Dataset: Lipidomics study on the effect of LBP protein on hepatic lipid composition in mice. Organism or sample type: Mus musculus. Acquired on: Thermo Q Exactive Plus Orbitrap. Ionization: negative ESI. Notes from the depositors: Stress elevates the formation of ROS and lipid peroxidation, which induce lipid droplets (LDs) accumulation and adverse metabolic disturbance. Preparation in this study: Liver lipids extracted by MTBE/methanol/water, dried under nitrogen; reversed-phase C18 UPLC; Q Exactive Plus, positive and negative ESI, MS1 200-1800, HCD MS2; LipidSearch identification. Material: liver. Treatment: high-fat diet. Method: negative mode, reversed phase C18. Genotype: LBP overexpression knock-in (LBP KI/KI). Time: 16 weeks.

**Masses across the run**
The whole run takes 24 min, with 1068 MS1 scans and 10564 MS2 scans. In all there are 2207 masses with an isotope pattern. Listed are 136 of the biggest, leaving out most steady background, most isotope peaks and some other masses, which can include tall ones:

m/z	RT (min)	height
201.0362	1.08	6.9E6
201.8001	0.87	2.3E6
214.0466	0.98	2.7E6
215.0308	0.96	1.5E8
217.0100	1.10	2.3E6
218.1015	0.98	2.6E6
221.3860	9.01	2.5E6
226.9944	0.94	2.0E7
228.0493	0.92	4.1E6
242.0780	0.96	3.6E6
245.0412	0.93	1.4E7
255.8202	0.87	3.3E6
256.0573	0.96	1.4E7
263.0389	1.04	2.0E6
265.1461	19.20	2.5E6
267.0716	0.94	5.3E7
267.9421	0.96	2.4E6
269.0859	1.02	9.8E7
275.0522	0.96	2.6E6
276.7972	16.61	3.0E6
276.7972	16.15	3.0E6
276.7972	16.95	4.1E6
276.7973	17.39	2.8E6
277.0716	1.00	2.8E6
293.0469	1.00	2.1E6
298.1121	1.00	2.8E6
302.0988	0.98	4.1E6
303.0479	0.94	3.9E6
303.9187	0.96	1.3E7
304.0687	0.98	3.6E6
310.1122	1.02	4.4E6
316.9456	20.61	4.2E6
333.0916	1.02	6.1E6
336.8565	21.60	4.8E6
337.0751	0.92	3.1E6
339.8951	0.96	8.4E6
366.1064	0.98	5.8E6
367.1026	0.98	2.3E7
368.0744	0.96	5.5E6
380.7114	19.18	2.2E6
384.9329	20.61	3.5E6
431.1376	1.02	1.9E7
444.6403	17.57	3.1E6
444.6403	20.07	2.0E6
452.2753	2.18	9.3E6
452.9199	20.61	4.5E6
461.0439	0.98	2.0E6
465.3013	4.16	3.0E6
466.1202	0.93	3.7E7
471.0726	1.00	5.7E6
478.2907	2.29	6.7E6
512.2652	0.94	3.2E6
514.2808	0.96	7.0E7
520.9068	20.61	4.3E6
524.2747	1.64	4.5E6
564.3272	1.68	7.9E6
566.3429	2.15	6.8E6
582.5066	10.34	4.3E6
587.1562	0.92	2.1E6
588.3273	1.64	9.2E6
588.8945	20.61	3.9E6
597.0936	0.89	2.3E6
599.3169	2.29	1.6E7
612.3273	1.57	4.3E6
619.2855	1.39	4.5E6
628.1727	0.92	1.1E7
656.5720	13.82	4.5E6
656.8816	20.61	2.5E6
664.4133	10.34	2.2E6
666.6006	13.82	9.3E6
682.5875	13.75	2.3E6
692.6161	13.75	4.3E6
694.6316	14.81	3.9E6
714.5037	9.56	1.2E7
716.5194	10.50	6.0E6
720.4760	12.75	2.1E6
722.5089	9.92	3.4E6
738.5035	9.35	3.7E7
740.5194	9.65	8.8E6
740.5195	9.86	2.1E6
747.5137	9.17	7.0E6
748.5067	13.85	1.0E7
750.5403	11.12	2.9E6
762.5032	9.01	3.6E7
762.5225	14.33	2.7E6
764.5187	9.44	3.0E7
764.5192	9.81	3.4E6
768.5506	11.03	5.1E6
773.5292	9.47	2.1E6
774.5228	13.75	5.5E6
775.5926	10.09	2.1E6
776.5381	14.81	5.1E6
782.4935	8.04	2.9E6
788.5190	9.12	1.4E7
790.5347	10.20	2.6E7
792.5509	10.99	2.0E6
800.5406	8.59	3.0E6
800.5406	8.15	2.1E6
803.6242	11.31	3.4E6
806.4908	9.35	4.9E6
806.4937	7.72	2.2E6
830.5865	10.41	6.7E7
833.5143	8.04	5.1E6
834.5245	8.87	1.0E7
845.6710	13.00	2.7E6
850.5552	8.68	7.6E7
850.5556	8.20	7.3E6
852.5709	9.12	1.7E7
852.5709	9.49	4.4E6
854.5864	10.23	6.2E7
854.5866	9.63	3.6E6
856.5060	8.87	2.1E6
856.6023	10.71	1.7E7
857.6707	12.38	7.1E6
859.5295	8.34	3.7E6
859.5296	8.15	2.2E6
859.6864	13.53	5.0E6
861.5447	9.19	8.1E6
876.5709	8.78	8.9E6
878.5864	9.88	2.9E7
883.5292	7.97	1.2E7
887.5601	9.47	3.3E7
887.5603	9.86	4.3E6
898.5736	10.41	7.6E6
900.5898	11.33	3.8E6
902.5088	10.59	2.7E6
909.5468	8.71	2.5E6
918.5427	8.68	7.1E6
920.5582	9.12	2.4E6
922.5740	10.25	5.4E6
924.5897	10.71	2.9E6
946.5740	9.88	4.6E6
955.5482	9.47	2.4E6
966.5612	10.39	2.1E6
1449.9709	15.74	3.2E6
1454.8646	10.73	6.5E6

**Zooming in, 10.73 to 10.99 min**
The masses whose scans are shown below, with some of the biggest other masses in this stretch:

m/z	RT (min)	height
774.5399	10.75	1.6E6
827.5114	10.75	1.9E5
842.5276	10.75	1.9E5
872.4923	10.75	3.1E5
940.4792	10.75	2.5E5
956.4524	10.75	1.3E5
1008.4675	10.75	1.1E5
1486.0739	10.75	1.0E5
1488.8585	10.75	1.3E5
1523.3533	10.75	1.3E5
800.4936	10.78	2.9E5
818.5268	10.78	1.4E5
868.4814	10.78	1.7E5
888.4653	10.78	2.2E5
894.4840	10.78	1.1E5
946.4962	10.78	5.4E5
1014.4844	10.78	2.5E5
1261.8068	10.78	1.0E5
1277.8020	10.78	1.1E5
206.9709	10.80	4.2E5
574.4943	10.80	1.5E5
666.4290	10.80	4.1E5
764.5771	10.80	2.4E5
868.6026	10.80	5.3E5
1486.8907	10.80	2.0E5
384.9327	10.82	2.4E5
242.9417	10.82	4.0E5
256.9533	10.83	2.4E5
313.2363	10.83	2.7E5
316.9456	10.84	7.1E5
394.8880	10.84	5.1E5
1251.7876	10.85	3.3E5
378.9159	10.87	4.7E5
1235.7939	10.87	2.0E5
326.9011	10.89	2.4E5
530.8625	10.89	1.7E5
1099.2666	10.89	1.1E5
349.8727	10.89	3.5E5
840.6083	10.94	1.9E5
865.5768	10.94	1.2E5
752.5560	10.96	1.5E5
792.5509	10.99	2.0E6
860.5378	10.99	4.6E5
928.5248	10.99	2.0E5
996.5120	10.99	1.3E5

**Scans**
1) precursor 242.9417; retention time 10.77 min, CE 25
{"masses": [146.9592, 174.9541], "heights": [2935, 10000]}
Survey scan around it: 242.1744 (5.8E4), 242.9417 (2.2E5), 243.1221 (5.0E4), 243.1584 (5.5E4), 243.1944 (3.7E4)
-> Reads as inorganic or metal-containing ion. A better scan would help confirm this.

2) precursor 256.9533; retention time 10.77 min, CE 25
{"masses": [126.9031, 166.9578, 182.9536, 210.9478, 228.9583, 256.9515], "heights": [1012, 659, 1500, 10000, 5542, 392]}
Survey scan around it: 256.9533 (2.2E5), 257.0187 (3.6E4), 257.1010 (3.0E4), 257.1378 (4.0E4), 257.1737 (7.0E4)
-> Reads as inorganic or metal-containing ion.

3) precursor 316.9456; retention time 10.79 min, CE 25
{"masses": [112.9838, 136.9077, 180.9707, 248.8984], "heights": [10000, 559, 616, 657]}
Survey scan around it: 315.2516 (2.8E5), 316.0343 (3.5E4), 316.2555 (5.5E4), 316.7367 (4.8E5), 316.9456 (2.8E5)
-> Reads as inorganic or metal-containing ion. The spectrum may be mixed.

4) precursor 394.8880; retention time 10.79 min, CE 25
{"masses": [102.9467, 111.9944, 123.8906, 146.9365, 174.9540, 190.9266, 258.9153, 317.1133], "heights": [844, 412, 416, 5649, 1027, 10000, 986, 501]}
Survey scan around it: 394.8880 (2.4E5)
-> Reads as inorganic or metal-containing ion.

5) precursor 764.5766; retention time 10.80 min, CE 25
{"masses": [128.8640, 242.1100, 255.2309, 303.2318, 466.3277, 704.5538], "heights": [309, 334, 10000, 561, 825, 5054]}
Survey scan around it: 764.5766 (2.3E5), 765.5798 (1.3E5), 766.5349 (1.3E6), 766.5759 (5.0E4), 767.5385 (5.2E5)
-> Ion C41H83NO9P-, likely [M+HCOO]- of C40H82NO7P; structure open. Likely class: Glycerophospholipids.
Assigned peaks:
- 255.2309 = C16H31O2-
- 466.3277 = C23H49NO6P-
- 704.5538 = C39H79NO7P- (C2H4O2 lost)

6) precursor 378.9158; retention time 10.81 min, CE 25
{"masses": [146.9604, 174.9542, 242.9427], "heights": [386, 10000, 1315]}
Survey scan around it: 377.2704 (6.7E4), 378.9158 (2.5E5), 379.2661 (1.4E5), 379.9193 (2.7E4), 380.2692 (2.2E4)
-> Reads as inorganic or metal-containing ion.

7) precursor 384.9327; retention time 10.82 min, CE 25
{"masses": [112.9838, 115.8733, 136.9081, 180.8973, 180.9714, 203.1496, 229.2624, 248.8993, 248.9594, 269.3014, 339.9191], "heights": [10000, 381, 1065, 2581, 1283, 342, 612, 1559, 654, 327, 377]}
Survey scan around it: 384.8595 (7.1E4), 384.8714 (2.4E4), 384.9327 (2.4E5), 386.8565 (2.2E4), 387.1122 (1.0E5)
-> Reads as inorganic or metal-containing ion.

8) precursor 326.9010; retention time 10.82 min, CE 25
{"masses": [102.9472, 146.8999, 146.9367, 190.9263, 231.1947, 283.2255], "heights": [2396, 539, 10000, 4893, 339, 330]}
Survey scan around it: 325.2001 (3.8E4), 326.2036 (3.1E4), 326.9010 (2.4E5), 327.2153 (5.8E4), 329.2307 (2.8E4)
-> Reads as inorganic or metal-containing ion.

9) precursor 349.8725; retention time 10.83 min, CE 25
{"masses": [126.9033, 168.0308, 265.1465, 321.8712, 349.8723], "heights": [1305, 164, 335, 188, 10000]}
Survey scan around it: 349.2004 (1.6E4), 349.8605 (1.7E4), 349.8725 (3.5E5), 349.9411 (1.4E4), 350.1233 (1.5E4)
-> Reads as inorganic or metal-containing ion. A better scan would help confirm this.

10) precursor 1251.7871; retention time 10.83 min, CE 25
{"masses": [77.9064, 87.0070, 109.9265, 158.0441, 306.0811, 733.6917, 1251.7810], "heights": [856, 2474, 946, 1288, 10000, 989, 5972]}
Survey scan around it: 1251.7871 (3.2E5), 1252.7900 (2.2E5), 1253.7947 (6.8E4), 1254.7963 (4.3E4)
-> Ion C63H115N2O22-, likely [M-H]- of C63H116N2O22; structure open.
Assigned peaks:
- 158.0441 = C6H8NO4-
- 306.0811 = C11H16NO9-
- 733.6917 = C50H89N2O-
- 1251.7810 = C63H115N2O22- precursor

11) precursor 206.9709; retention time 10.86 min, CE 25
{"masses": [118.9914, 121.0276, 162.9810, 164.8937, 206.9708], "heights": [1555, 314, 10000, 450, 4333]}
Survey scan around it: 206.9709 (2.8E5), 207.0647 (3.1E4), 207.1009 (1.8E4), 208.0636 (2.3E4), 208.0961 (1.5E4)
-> Reads as inorganic or metal-containing ion. A better scan would help confirm this.

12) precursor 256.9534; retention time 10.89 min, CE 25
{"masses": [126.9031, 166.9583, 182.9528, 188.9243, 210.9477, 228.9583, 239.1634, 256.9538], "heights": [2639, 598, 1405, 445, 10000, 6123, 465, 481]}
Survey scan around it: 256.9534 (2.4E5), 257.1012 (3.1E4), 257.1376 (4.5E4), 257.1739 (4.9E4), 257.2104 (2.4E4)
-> Reads as inorganic or metal-containing ion.

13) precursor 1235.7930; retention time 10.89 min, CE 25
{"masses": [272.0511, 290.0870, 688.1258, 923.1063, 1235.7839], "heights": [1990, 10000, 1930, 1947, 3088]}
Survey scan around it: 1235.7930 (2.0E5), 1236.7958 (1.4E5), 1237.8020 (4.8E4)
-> Best ion formula, uncertain: C63H115N2O21-.

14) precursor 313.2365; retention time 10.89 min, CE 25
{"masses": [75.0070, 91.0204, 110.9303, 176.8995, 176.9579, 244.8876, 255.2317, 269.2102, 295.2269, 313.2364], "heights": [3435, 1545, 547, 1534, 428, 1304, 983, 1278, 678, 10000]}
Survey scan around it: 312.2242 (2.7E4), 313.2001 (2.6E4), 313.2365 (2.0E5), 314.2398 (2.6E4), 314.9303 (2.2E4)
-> Best ion formula, uncertain: C18H33O4-.

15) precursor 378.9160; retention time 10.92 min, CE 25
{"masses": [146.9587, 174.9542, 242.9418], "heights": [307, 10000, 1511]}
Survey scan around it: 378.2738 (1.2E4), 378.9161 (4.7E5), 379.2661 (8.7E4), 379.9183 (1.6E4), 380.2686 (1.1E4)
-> Reads as inorganic or metal-containing ion.

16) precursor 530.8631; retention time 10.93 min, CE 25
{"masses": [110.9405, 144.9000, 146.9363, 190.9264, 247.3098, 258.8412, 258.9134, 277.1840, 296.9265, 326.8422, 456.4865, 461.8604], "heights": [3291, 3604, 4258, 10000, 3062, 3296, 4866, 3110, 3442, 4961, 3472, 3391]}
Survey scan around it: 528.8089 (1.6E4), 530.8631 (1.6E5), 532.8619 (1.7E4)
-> Reads as inorganic or metal-containing ion.

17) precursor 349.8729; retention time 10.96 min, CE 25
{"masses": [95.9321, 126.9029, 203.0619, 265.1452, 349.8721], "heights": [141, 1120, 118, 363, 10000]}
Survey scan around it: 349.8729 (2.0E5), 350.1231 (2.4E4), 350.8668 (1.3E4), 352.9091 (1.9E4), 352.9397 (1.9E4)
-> Reads as inorganic or metal-containing ion.

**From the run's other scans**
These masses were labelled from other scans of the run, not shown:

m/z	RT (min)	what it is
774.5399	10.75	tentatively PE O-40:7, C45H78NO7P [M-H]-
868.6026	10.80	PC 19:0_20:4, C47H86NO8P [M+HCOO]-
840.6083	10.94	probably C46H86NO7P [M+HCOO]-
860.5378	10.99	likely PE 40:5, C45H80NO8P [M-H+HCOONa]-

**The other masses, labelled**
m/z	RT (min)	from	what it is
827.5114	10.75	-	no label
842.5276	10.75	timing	probably [M-H+HCOONa]- of the molecule that gives 774.5399 (tentatively PE O-40:7)
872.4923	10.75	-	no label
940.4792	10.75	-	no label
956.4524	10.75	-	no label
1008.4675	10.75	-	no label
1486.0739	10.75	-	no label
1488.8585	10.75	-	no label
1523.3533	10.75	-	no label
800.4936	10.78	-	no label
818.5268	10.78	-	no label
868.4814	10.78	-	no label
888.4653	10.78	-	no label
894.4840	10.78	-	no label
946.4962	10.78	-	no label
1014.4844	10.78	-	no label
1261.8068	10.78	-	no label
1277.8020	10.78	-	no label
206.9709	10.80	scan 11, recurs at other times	probably an inorganic or metal-containing ion (perhaps background, or a peak's tail)
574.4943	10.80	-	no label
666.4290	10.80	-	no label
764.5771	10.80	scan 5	probably C40H82NO7P [M+HCOO]-
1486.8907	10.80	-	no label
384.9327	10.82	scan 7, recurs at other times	probably an inorganic or metal-containing ion (perhaps background, or a peak's tail)
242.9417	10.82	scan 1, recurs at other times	probably an inorganic or metal-containing ion (perhaps background, or a peak's tail)
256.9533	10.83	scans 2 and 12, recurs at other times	probably an inorganic or metal-containing ion (perhaps background, or a peak's tail)
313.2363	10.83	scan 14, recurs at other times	tentatively C18H33O4- (perhaps background, or a peak's tail)
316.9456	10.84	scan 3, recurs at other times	probably an inorganic or metal-containing ion (perhaps background, or a peak's tail)
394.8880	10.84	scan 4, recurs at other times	probably an inorganic or metal-containing ion (perhaps background, or a peak's tail)
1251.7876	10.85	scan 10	probably C63H116N2O22 [M-H]-
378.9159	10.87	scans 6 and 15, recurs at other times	probably an inorganic or metal-containing ion (perhaps background, or a peak's tail)
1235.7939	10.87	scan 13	tentatively C63H115N2O21-
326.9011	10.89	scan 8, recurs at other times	probably an inorganic or metal-containing ion (perhaps background, or a peak's tail)
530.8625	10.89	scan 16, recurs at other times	probably an inorganic or metal-containing ion (perhaps background, or a peak's tail)
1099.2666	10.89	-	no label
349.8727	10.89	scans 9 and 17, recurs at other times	probably an inorganic or metal-containing ion (perhaps background, or a peak's tail)
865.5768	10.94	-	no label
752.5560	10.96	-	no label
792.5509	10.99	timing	probably [M-H]- of the molecule that gives 860.5378 (likely PE 40:5)
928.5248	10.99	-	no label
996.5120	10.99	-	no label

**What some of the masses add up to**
- At 10.75 min, 2 masses probably come from one molecule, tentatively PE O-40:7 (C45H78NO7P): 774.5399 [M-H]- and 842.5276 [M-H+HCOONa]-.
- At 10.99 min, 2 masses probably come from one molecule, likely PE 40:5 (C45H80NO8P): 860.5378 [M-H+HCOONa]- and 792.5509 [M-H]-.